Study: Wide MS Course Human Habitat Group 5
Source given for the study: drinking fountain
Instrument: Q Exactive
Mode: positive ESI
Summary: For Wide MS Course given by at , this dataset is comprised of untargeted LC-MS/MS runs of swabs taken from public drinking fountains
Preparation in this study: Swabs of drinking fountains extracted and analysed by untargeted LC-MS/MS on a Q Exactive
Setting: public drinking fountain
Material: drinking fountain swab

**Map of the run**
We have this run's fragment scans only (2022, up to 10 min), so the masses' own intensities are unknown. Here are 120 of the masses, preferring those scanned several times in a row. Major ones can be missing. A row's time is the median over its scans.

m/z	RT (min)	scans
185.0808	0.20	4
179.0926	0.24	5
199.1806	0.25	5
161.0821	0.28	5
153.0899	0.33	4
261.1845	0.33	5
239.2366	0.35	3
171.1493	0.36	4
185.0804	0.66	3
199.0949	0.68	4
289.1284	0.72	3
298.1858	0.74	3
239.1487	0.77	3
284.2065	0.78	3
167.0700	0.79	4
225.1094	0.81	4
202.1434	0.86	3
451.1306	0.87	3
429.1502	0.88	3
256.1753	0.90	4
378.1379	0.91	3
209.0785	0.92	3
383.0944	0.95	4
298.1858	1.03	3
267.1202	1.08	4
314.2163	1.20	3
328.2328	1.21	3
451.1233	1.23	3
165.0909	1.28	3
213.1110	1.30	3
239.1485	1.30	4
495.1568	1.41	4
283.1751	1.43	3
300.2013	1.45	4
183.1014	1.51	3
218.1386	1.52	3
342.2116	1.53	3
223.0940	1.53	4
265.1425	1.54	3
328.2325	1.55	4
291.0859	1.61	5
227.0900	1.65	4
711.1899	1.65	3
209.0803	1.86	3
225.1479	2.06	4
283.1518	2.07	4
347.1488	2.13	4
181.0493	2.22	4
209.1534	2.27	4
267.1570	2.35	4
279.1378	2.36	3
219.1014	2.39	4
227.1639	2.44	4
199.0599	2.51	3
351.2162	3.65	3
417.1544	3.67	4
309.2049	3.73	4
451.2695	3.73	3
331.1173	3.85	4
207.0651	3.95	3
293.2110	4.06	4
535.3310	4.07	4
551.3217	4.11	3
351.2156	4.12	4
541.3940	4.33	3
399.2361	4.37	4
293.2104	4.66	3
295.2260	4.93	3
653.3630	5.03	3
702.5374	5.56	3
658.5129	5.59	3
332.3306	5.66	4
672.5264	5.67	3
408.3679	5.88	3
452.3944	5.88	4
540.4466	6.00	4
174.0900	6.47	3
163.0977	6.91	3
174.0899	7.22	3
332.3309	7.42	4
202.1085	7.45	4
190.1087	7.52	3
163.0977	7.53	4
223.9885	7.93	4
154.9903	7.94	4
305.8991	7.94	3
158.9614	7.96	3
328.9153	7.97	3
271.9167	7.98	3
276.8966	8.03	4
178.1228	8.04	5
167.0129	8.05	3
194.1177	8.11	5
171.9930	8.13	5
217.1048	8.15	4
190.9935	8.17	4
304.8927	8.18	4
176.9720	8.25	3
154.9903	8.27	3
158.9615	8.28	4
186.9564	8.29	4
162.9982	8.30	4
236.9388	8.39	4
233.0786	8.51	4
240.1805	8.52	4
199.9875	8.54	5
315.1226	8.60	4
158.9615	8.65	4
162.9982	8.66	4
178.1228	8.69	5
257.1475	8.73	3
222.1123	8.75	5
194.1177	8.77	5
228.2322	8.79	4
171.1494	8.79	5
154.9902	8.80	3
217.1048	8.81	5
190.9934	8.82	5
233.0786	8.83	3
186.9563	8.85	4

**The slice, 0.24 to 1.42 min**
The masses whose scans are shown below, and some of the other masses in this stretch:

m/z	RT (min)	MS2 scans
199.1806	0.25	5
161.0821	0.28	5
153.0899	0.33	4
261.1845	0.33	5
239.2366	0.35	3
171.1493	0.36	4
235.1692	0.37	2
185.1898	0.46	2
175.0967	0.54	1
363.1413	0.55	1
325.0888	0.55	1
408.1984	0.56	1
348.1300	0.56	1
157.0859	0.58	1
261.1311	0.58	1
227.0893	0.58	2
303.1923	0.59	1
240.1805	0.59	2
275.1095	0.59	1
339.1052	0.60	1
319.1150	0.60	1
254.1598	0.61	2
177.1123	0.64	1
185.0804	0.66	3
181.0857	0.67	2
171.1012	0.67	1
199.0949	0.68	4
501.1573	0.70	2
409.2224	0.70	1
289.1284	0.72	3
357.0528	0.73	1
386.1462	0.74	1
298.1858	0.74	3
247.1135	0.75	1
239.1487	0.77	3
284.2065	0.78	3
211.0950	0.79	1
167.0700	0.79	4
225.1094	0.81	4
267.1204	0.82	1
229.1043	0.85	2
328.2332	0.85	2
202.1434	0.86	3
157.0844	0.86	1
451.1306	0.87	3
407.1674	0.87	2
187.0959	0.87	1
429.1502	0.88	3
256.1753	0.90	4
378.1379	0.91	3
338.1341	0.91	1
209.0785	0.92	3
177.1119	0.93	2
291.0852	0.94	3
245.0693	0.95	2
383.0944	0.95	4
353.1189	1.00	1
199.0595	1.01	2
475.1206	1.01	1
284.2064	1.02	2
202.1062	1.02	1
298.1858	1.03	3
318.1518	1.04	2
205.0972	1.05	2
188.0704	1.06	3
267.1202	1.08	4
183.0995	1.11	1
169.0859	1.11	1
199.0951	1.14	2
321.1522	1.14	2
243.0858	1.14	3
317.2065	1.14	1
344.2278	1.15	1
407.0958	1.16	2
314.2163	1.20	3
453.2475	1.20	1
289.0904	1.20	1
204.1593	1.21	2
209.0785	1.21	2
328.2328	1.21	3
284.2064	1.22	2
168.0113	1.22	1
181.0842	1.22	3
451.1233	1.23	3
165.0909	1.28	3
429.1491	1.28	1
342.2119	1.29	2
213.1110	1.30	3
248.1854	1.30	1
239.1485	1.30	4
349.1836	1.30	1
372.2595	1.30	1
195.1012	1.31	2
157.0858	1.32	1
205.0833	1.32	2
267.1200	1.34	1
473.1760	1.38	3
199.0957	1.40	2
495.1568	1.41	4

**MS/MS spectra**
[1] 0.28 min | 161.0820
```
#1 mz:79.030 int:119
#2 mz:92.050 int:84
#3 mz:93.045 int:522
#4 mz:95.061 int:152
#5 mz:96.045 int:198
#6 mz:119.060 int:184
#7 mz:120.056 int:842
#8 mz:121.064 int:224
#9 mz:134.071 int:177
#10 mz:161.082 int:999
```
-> Ion formula C8H9N4+; adduct and structure open.
Peak assignments: 79.030 C4H3N2+; 92.050 C6H6N+; 93.045 C5H5N2+; 95.061 C5H7N2+; 119.060 C7H7N2+; 120.056 C6H6N3+; 121.064 C6H7N3+•; 134.071 C7H8N3+; 161.082 C8H9N4+ (precursor)

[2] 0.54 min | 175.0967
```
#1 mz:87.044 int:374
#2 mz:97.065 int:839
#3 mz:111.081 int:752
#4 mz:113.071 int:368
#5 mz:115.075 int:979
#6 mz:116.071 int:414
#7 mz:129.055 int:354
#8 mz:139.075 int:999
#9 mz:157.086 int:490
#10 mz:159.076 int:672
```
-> C8H15O4+; most likely C8H14O4 as [M+H]+. No structure assigned.
Peak assignments: 87.044 C4H7O2+; 97.065 C6H9O+; 111.081 C7H11O+; 115.075 C6H11O2+; 129.055 C6H9O3+; 139.075 C8H11O2+; 157.086 C8H13O3+

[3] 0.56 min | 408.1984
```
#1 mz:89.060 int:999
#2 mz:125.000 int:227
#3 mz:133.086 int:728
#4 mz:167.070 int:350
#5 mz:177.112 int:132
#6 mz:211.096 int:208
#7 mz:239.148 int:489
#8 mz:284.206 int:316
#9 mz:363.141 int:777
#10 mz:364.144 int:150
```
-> Tentative formulas, best first: C19H31NNaO7+ 0.16. Neutral losses: C2H7N to 363.141. Low-mass fragments fit 89.060 C4H9O2+. Possible markers: 89.060 (polyethylene glycol unit).

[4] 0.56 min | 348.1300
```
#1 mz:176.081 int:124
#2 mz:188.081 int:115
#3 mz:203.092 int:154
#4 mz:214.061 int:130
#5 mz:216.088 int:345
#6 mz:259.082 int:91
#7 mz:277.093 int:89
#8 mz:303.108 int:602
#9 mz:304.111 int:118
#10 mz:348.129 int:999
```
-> [M+H]+ of C15H17N5O5: Kinetin Riboside, OCC1OC(n2cnc3c(NCc4ccco4)ncnc32)C(O)C1O, or an isomer much like it.
Candidates for C15H17N5O5 [M+H]+, with the chance of each: Kinetin Riboside, OCC1OC(n2cnc3c(NCc4ccco4)ncnc32)C(O)C1O: 48%; CC#Cc1nc(N)c2c(C(N)=O)cn(C3OC(CO)C(O)C3O)c2n1: 6%; not listed: 46%
Peak assignments: 176.081 C9H10N3O+; 188.081 C10H10N3O+; 214.061 C11H8N3O2+; 216.088 C10H10N5O+; 259.082 C12H11N4O3+; 277.093 C12H13N4O4+; 303.108 C14H15N4O4+; 348.129 C15H18N5O5+ (precursor)

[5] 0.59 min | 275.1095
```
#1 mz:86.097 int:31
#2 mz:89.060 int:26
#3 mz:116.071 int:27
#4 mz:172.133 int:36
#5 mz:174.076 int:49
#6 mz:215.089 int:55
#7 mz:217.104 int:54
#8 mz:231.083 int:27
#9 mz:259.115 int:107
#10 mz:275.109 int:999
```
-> Neutral losses: C2H4O2 to 215.089. Low-mass fragments fit 116.071 C5H10NO2+, 89.060 C4H9O2+. Possible markers: 89.060 (polyethylene glycol unit).

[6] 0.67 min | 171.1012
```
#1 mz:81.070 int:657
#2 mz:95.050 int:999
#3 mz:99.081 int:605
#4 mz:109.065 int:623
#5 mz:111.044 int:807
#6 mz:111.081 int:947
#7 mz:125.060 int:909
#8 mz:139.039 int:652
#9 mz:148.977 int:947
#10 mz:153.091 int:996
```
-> Ion formula C9H15O3+; adduct and structure open.
Peak assignments: 81.070 C6H9+; 95.050 C6H7O+; 99.081 C6H11O+; 109.065 C7H9O+; 111.044 C6H7O2+; 111.081 C7H11O+; 125.060 C7H9O2+; 153.091 C9H13O2+

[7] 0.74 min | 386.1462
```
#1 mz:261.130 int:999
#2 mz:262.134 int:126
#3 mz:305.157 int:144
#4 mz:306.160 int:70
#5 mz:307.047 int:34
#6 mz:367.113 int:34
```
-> Tentative formulas, best first: C12H31NNaO7P2+ 0.09.

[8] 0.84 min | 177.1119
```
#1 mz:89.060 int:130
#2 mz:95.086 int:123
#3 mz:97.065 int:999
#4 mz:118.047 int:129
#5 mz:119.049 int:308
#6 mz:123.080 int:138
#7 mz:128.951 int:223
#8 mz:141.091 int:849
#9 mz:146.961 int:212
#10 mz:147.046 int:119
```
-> C8H17O4+; most likely C8H16O4 as [M+H]+. No structure assigned.
Candidates for C8H16O4 [M+H]+, with the chance of each: CC(O)C1(O)CCC(O)OC1C (in silico): 18%; 2,3-Dihydropyrenophorolic acid, CC(O)CCC(O)CCC(=O)O: 4%; not listed: 78%
Peak assignments: 89.060 C4H9O2+; 95.086 C7H11+; 97.065 C6H9O+; 123.080 C8H11O+; 141.091 C8H13O2+

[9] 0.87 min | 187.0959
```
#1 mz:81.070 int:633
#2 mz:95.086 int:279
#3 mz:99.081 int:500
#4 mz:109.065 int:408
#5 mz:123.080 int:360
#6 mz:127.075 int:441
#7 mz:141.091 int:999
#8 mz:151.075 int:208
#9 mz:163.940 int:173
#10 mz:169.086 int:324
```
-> C9H15O4+; most likely C9H14O4 as [M+H]+. No structure assigned.
Peak assignments: 81.070 C6H9+; 95.086 C7H11+; 99.081 C6H11O+; 109.065 C7H9O+; 123.080 C8H11O+; 127.075 C7H11O2+; 141.091 C8H13O2+; 151.075 C9H11O2+; 169.086 C9H13O3+

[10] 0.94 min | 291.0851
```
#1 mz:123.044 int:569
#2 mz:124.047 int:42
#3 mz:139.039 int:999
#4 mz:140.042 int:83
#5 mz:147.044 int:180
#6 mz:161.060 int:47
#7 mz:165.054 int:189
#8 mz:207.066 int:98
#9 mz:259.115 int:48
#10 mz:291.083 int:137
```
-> Level 2: epicatechin | C15H14O6 | [M+H]+ | Oc1cc(C2Oc3cc(O)cc(O)c3CC2O)ccc1O Alternative with the same formula: 3`,4,4`,5,7-Pentahydroxyflavan (Oc1cc(O)c2c(c1)OC(c1ccc(O)c(O)c1)CC2O).
Peak assignments: 123.044 C7H7O2+; 139.039 C7H7O3+; 147.044 C9H7O2+; 161.060 C10H9O2+; 165.054 C9H9O3+; 207.066 C11H11O4+; 291.083 C15H15O6+ (precursor)

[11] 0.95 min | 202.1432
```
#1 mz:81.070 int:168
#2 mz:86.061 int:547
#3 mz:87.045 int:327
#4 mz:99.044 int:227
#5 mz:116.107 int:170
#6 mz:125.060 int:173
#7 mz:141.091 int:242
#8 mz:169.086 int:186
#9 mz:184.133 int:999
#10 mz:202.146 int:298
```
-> C10H20NO3+; most likely C10H19NO3 as [M+H]+. No structure assigned.
Peak assignments: 81.070 C6H9+; 86.061 C4H8NO+; 87.045 C4H7O2+; 99.044 C5H7O2+; 116.107 C6H14NO+; 125.060 C7H9O2+; 141.091 C8H13O2+; 184.133 C10H18NO2+

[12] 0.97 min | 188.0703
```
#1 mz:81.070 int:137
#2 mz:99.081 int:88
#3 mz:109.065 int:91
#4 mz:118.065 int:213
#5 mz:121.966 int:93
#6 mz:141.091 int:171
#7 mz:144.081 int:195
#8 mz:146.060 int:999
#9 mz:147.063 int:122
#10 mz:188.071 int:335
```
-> Ion formula C11H10NO2+; adduct and structure open.
Peak assignments: 118.065 C8H8N+; 144.081 C10H10N+; 146.060 C9H8NO+; 188.071 C11H10NO2+ (precursor)

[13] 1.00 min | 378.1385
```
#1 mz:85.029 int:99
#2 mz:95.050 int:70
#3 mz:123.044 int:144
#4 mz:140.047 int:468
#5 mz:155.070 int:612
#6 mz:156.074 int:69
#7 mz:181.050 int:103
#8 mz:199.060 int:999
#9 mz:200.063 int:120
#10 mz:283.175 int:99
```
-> [M+NH4]+ of C15H20O10: Glucosyringic acid, COc1cc(C(=O)O)cc(OC)c1OC1OC(CO)C(O)C(O)C1O, or an isomer much like it.
Candidates for C15H20O10 [M+NH4]+, with the chance of each: Glucosyringic acid, COc1cc(C(=O)O)cc(OC)c1OC1OC(CO)C(O)C(O)C1O: 40%; Benzoic acid + 1O, 2MeO, O-Hex, COc1cc(C(=O)OC2OC(CO)C(O)C(O)C2O)cc(OC)c1O: 12%; not listed: 48%
Peak assignments: 85.029 C4H5O2+; 95.050 C6H7O+; 123.044 C7H7O2+; 140.047 C7H8O3+•; 155.070 C8H11O3+; 181.050 C9H9O4+; 199.060 C9H11O5+

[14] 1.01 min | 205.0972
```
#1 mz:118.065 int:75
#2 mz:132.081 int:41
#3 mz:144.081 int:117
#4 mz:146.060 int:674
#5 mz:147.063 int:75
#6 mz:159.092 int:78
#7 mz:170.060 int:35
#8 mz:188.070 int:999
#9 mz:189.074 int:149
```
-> Tryptophan, C11H12N2O2, [M+H]+, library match (level 2). SMILES NC(Cc1c[nH]c2ccccc12)C(=O)O The spectrum does not separate it from O=C(O)CNCc1c[nH]c2ccccc12.
Peak assignments: 118.065 C8H8N+; 132.081 C9H10N+; 144.081 C10H10N+; 146.060 C9H8NO+; 159.092 C10H11N2+; 170.060 C11H8NO+; 188.070 C11H10NO2+

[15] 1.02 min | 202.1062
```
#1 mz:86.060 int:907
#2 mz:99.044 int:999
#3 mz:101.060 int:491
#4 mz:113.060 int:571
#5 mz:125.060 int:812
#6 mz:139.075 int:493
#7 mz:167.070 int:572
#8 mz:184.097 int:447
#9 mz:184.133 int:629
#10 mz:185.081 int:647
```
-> Ion formula C9H16NO4+; adduct and structure open.
Peak assignments: 99.044 C5H7O2+; 101.060 C5H9O2+; 113.060 C6H9O2+; 125.060 C7H9O2+; 139.075 C8H11O2+; 167.070 C9H11O3+; 184.097 C9H14NO3+; 185.081 C9H13O4+

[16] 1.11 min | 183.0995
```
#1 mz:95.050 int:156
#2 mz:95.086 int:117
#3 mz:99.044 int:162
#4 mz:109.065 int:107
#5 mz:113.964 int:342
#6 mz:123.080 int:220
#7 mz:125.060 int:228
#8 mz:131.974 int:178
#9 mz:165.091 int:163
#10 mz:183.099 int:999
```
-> Ion formula C6H11N6O+; adduct and structure open. May be an in-source fragment.

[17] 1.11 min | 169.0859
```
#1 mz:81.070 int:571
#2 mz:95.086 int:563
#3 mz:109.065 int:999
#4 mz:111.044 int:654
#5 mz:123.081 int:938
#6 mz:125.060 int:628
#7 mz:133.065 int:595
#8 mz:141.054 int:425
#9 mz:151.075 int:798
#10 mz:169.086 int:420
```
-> Ion formula C9H13O3+; adduct and structure open.
Candidates for C9H12O3 [M+H]+, with the chance of each: 3-methyl-2-(3-oxobutyl)-2H-furan-5-one, CC(=O)CCC1OC(=O)C=C1C: 18%; Epoxyoxophorone, CC1(C)CC(=O)C2OC2(C)C1=O: 4%; 2-(3-oxobutyl)cyclopentane-1,3-dione, CC(=O)CCC1C(=O)CCC1=O: 3%; CC(=O)CCC1=C(C)COC1=O (in silico): 3%; not listed: 72%
Peak assignments: 81.070 C6H9+; 95.086 C7H11+; 109.065 C7H9O+; 111.044 C6H7O2+; 123.081 C8H11O+; 125.060 C7H9O2+; 133.065 C9H9O+; 141.054 C7H9O3+; 151.075 C9H11O2+; 169.086 C9H13O3+ (precursor)

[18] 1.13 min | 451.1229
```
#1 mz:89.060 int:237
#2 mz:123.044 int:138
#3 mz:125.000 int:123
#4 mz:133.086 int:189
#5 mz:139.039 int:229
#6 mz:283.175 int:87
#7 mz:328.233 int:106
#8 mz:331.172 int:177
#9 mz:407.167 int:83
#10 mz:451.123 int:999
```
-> Low-mass fragments fit 139.039 C7H7O3+, 123.044 C7H7O2+, 89.060 C4H9O2+. Possible markers: 89.060 (polyethylene glycol unit).

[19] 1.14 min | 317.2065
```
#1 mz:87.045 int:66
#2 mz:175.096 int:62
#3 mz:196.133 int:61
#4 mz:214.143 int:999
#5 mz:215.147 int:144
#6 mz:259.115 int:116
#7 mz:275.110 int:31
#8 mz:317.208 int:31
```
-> Tentative formulas, best first: C15H29N2O5+ 0.66. The first would be C15H28N2O5 as [M+H]+. Assuming C15H29N2O5+: fragments: 214.143 C11H20NO3+, 196.133 C11H18NO2+, 175.096 C8H15O4+, 87.045 C4H7O2+.

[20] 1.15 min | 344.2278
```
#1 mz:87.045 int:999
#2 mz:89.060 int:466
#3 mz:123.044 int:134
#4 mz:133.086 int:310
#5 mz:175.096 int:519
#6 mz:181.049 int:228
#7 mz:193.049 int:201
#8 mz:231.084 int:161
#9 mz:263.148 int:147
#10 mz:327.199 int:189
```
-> [M+NH4]+ of C14H30O8, probably heptaethylene glycol, OCCOCCOCCOCCOCCOCCOCCO.
Candidates for C14H30O8 [M+NH4]+, with the chance of each: heptaethylene glycol, OCCOCCOCCOCCOCCOCCOCCO: 80%; not listed: 20%
Peak assignments: 87.045 C4H7O2+; 89.060 C4H9O2+; 123.044 C7H7O2+; 175.096 C8H15O4+; 263.148 C12H23O6+

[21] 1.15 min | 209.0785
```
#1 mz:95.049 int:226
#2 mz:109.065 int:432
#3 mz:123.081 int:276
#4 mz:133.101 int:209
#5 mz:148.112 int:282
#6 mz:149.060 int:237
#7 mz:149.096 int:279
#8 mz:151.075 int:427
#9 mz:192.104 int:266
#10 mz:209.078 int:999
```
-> Tentative composition C9H14NaO4+. May be an in-source fragment.
Peak assignments: 95.049 C6H7O+; 109.065 C7H9O+; 123.081 C8H11O+; 149.060 C9H9O2+; 151.075 C9H11O2+; 209.078 C9H14NaO4+ (precursor)

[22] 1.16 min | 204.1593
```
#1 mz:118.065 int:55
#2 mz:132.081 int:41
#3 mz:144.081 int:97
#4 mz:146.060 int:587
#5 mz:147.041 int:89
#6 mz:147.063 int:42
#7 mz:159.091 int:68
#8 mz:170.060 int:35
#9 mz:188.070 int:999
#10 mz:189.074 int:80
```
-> Tentative composition C10H22NO3+. The call may need more than this one scan. Some main peaks are unassigned, so the spectrum may be mixed.

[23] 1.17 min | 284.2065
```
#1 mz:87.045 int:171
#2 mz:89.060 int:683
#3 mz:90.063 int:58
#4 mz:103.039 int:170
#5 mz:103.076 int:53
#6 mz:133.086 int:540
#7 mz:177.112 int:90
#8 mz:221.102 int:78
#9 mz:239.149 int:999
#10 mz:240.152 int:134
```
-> Tentatively 3,6,9,12,15-Pentaoxaheptadecan-1-ol, CCOCCOCCOCCOCCOCCO (C12H26O6, [M+NH4]+).
Candidates for C12H26O6 [M+NH4]+, with the chance of each: 3,6,9,12,15-Pentaoxaheptadecan-1-ol, CCOCCOCCOCCOCCOCCO: 53%; not listed: 47%
Peak assignments: 87.045 C4H7O2+; 89.060 C4H9O2+; 103.039 C4H7O3+; 103.076 C5H11O2+; 239.149 C10H23O6+

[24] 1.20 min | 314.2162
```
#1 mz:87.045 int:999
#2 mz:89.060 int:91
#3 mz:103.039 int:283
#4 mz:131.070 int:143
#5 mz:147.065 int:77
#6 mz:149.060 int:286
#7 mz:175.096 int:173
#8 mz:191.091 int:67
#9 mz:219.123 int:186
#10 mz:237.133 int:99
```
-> Tentative composition C13H32NO7+. The call may need more than this one scan.
Candidates for C13H28O7 [M+NH4]+, with the chance of each: hexaethylene glycol monomethyl ether, COCCOCCOCCOCCOCCOCCO: 18%; OCCCOCCOCCOCCOCCOCCO: 4%; not listed: 78%
Peak assignments: 87.045 C4H7O2+; 89.060 C4H9O2+; 103.039 C4H7O3+; 131.070 C6H11O3+; 147.065 C6H11O4+; 149.060 C9H9O2+; 219.123 C10H19O5+; 237.133 C10H21O6+

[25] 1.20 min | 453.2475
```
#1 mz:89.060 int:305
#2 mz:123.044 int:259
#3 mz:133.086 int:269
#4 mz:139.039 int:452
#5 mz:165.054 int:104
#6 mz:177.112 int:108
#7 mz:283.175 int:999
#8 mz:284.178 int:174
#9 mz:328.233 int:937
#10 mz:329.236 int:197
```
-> Low-mass fragments fit 139.039 C7H7O3+, 123.044 C7H7O2+, 89.060 C4H9O2+. Possible markers: 89.060 (polyethylene glycol unit).

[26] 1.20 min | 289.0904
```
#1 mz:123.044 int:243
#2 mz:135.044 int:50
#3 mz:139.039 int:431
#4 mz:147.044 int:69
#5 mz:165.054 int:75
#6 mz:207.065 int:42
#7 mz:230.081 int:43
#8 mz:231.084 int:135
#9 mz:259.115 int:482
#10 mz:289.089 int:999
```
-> Low-mass fragments fit 139.039 C7H7O3+, 123.044 C7H7O2+.

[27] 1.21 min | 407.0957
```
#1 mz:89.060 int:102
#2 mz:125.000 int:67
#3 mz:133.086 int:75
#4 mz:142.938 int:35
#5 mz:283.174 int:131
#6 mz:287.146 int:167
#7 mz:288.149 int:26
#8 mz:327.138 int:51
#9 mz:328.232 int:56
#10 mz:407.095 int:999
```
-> Neutral losses: SO3 to 327.138. Low-mass fragments fit 89.060 C4H9O2+. Possible markers: 89.060 (polyethylene glycol unit).

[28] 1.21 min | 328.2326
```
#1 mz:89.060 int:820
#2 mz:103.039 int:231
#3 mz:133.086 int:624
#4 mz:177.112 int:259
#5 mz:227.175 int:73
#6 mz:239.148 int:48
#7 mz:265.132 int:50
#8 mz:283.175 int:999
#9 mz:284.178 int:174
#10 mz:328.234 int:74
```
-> Tentatively CCOCCOCCOCCOCCOCCOCCO (C14H30O7, [M+NH4]+).
Candidates for C14H30O7 [M+NH4]+, with the chance of each: CCOCCOCCOCCOCCOCCOCCO: 61%; not listed: 39%
Peak assignments: 89.060 C4H9O2+; 103.039 C4H7O3+; 177.112 C8H17O4+; 239.148 C10H23O6+; 283.175 C12H27O7+; 328.234 C14H34NO7+ (precursor)

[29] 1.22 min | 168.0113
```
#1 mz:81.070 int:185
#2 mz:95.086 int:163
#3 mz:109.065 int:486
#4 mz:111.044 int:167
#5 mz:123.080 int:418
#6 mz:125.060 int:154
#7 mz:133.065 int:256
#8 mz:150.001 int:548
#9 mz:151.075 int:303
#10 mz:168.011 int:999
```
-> Tentative composition C7H6NO2S+. Some main peaks are unassigned, so the spectrum may be mixed.

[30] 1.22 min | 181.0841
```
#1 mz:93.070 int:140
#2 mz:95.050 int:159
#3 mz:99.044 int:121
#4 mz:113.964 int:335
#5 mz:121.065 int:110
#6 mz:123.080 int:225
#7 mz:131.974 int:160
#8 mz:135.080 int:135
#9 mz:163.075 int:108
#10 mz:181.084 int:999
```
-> Tentative composition C8H14NaO3+. The call may need more than this one scan.

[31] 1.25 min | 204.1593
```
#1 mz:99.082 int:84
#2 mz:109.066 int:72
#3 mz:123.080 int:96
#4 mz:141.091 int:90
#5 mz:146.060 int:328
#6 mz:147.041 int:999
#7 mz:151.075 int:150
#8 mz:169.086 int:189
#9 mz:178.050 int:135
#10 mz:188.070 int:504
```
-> Tentative composition C10H22NO3+. The call may need more than this one scan. Some main peaks are unassigned, so the spectrum may be mixed.

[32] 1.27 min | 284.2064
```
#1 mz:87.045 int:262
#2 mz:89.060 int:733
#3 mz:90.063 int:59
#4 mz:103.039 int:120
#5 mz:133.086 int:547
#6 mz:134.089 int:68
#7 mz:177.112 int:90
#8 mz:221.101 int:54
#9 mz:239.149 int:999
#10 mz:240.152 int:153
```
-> Tentatively 3,6,9,12,15-Pentaoxaheptadecan-1-ol, CCOCCOCCOCCOCCOCCO (C12H26O6, [M+NH4]+).
Candidates for C12H26O6 [M+NH4]+, with the chance of each: 3,6,9,12,15-Pentaoxaheptadecan-1-ol, CCOCCOCCOCCOCCOCCO: 53%; not listed: 47%
Peak assignments: 87.045 C4H7O2+; 89.060 C4H9O2+; 103.039 C4H7O3+; 239.149 C10H23O6+

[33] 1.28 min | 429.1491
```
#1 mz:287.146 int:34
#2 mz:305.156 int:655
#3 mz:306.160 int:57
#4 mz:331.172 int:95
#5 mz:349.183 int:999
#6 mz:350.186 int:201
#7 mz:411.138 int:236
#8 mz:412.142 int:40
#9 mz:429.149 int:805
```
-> C14H31NaO11P+; most likely C14H31O11P as [M+Na]+. No structure assigned.
Candidates for C14H31O11P [M+Na]+, with the chance of each: O=P(O)(O)OCCOCCOCCOCCOCCOCCOCCO (in silico): 23%; not listed: 77%
Peak assignments: 305.156 C12H26NaO7+; 331.172 C14H28NaO7+; 349.183 C14H30NaO8+; 411.138 C14H29NaO10P+; 429.149 C14H31NaO11P+ (precursor)

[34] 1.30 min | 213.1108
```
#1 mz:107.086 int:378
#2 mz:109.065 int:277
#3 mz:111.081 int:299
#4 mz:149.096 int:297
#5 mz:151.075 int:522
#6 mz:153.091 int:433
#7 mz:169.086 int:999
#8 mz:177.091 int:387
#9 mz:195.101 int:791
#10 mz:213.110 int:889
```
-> Tentative formulas, best first: C11H17O4+ 0.89. Assuming C11H17O4+: fragment formulas: 195.101 C11H15O3+, 177.091 C11H13O2+, 169.086 C9H13O3+, 153.091 C9H13O2+, 151.075 C9H11O2+, 149.096 C10H13O+, 111.081 C7H11O+, 109.065 C7H9O+, 107.086 C8H11+. Neutral losses: H2O to 195.101, 2 H2O to 177.091, C2H4O2 to 153.091, CH2O2 + H2O to 149.096.

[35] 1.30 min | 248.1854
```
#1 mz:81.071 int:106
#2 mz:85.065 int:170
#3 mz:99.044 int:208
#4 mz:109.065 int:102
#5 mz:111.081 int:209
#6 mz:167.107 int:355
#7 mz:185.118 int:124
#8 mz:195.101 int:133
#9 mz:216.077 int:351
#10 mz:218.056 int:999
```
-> Tentative composition C12H26NO4+. This scan alone may not settle the call.

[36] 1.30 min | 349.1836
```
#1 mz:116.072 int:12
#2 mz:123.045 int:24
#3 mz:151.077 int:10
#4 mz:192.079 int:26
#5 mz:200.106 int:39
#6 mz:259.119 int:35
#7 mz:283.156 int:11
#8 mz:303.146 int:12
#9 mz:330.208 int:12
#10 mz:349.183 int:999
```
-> Tentative composition C14H30NaO8+. This ion alone may not settle the call.

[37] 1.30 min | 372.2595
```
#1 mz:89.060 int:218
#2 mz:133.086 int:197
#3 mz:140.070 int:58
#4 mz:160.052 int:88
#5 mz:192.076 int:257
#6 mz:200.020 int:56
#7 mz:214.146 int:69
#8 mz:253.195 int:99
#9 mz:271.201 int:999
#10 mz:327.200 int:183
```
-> Tentative composition C16H38NO8+. This scan alone may not settle the call.

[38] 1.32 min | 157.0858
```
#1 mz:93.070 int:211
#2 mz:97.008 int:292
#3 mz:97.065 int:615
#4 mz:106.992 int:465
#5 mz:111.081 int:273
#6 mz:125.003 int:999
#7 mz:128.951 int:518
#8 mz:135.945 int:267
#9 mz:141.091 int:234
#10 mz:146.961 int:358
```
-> C8H13O3+; most likely C8H12O3 as [M+H]+. No structure assigned. Some main peaks are unassigned, so the spectrum may be mixed.

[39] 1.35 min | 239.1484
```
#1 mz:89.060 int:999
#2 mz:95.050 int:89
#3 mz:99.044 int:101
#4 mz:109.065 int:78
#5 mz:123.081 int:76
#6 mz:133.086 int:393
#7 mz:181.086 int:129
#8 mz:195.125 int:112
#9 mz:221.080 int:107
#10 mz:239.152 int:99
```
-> [M+H]+ of C10H22O6, probably pentaethylene glycol, OCCOCCOCCOCCOCCO. Likely class: Organooxygen compounds.
Candidates for C10H22O6 [M+H]+, with the chance of each: pentaethylene glycol, OCCOCCOCCOCCOCCO: 74%; not listed: 26%
Peak assignments: 89.060 C4H9O2+; 95.050 C6H7O+; 99.044 C5H7O2+; 109.065 C7H9O+; 123.081 C8H11O+

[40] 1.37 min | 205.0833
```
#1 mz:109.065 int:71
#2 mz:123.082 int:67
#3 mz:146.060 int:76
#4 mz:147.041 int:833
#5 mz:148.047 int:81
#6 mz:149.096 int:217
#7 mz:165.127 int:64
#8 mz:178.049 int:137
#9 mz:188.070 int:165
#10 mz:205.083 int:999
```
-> Tentative composition C10H14NaO3+. This scan alone may not settle the call.
Peak assignments: 109.065 C7H9O+; 147.041 C7H8NaO2+; 205.083 C10H14NaO3+ (precursor)

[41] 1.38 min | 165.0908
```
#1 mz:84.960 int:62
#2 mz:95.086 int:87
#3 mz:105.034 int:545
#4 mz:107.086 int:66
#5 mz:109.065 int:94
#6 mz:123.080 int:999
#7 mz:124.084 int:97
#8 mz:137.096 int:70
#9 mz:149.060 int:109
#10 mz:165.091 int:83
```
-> Ion formula C10H13O2+; adduct and structure open.
Peak assignments: 95.086 C7H11+; 105.034 C7H5O+; 107.086 C8H11+; 109.065 C7H9O+; 123.080 C8H11O+; 137.096 C9H13O+; 149.060 C9H9O2+; 165.091 C10H13O2+ (precursor)

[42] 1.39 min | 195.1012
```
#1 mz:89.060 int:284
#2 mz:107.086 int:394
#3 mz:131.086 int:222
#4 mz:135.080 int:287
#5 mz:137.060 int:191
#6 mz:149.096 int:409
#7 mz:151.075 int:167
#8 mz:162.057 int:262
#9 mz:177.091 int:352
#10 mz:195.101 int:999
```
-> Ion formula C11H15O3+; adduct and structure open.
Peak assignments: 107.086 C8H11+; 131.086 C10H11+; 135.080 C9H11O+; 137.060 C8H9O2+; 149.096 C10H13O+; 151.075 C9H11O2+; 177.091 C11H13O2+; 195.101 C11H15O3+ (precursor)

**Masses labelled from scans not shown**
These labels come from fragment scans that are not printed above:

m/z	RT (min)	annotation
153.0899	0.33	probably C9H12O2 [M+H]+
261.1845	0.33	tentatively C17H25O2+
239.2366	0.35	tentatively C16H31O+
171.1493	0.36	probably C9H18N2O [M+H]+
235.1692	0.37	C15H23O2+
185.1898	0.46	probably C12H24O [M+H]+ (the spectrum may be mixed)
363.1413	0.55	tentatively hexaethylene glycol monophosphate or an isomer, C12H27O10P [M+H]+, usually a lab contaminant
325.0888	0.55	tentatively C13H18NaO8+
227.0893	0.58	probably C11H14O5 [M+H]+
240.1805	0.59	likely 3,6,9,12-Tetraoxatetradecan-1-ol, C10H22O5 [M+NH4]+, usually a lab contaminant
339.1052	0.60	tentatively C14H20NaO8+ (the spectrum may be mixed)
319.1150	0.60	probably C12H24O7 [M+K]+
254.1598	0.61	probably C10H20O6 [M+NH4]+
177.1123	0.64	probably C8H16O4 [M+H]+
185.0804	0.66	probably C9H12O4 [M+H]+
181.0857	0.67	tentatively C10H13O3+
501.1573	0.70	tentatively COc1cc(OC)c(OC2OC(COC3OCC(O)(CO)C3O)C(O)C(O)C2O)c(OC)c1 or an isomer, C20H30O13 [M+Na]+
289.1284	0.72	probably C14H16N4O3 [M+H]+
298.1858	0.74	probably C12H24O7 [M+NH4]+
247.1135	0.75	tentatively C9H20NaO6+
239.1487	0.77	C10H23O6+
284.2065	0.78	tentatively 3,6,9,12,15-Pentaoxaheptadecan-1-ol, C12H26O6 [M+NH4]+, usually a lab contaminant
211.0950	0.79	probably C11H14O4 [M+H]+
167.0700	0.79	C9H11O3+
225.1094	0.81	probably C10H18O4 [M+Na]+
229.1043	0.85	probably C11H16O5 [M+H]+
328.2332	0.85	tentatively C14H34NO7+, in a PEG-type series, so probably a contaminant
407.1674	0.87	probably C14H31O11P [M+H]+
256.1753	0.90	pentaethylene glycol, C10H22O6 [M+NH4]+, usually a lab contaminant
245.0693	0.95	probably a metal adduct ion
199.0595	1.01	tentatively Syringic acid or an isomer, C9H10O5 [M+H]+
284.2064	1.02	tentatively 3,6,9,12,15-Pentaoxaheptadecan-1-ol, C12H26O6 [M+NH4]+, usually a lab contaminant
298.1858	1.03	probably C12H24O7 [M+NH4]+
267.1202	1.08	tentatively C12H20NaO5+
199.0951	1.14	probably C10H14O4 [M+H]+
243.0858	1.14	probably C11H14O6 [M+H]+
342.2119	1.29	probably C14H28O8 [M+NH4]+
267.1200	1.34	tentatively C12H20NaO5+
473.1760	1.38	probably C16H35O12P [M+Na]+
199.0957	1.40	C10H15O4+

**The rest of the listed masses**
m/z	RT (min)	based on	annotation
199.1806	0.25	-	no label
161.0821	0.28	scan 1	C8H9N4+
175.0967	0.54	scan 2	probably C8H14O4 [M+H]+
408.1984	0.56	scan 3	no label
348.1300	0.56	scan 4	Kinetin Riboside or an isomer, C15H17N5O5 [M+H]+
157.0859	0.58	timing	probably [M+H-H2O]+ of the molecule that gives 175.0967 (C8H14O4)
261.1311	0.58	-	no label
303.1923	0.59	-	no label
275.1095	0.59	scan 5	no label
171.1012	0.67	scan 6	C9H15O3+
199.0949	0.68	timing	probably [M+Na]+ of the molecule that gives 177.1123 (C8H16O4)
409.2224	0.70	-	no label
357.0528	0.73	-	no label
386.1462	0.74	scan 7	no label
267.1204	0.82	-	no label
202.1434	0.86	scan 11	probably C10H19NO3 [M+H]+
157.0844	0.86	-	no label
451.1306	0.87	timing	probably [M+2Na-H]+ of the molecule that gives 407.1674 (C14H31O11P)
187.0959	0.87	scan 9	probably C9H14O4 [M+H]+
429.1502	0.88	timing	probably [M+Na]+ of the molecule that gives 407.1674 (C14H31O11P)
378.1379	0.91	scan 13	Glucosyringic acid or an isomer, C15H20O10 [M+NH4]+
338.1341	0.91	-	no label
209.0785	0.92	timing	probably [M+Na]+ of the molecule that gives 187.0959 (C9H14O4)
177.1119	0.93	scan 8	probably C8H16O4 [M+H]+
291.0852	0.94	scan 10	putatively epicatechin or an isomer, C15H14O6 [M+H]+
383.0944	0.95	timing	probably [M+Na]+ of the molecule that gives 378.1379 (Glucosyringic acid or an isomer)
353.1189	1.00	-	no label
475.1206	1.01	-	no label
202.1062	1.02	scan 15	C9H16NO4+
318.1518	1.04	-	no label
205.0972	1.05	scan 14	putatively Tryptophan or an isomer, C11H12N2O2 [M+H]+
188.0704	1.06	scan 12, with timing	probably [M+H-NH3]+ of the molecule that gives 205.0972 (putatively Tryptophan or an isomer)
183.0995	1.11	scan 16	probably C6H11N6O+
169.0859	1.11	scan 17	C9H13O3+
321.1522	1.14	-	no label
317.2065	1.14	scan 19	no label
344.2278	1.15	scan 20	likely heptaethylene glycol, C14H30O8 [M+NH4]+, usually a lab contaminant
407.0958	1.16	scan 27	no label
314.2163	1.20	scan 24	tentatively C13H32NO7+
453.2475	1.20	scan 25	no label
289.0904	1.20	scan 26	no label
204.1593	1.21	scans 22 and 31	tentatively C10H22NO3+ (the spectrum may be mixed)
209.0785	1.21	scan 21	tentatively C9H14NaO4+
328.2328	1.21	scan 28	tentatively CCOCCOCCOCCOCCOCCOCCO, C14H30O7 [M+NH4]+, usually a lab contaminant
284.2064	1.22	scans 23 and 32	tentatively 3,6,9,12,15-Pentaoxaheptadecan-1-ol, C12H26O6 [M+NH4]+, usually a lab contaminant
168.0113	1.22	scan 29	tentatively C7H6NO2S+ (the spectrum may be mixed)
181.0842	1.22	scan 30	tentatively C8H14NaO3+
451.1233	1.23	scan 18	no label
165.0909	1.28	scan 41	C10H13O2+
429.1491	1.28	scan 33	probably C14H31O11P [M+Na]+
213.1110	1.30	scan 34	no label
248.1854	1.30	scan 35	tentatively C12H26NO4+
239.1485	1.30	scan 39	likely pentaethylene glycol, C10H22O6 [M+H]+, usually a lab contaminant
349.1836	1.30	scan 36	tentatively C14H30NaO8+
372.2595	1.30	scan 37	tentatively C16H38NO8+, in a PEG-type series, so probably a contaminant
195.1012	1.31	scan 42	C11H15O3+
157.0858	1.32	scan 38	probably C8H12O3 [M+H]+ (the spectrum may be mixed)
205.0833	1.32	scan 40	tentatively C10H14NaO3+
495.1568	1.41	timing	probably [M+2Na-H]+ of the molecule that gives 473.1760 (C16H35O12P)

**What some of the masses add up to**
- At 0.54 min, 2 masses probably come from one molecule, C8H14O4: 175.0967 [M+H]+ and 157.0859 [M+H-H2O]+.
- At 0.64 min, 2 masses probably come from one molecule, C8H16O4: 177.1123 [M+H]+ and 199.0949 [M+Na]+.
- At 0.87 min, 3 masses probably come from one molecule, C14H31O11P: 407.1674 [M+H]+, 429.1502 [M+Na]+ and 451.1306 [M+2Na-H]+.
- At 0.87 min, 2 masses probably come from one molecule, C9H14O4: 187.0959 [M+H]+ and 209.0785 [M+Na]+.
- At 0.91 min, 2 masses probably come from one molecule, Glucosyringic acid or an isomer (C15H20O10): 378.1379 [M+NH4]+ and 383.0944 [M+Na]+.
- At 1.05 min, 2 masses probably come from one molecule, putatively Tryptophan or an isomer (C11H12N2O2): 205.0972 [M+H]+ and 188.0704 [M+H-NH3]+.
- At 1.38 min, 2 masses probably come from one molecule, C16H35O12P: 473.1760 [M+Na]+ and 495.1568 [M+2Na-H]+.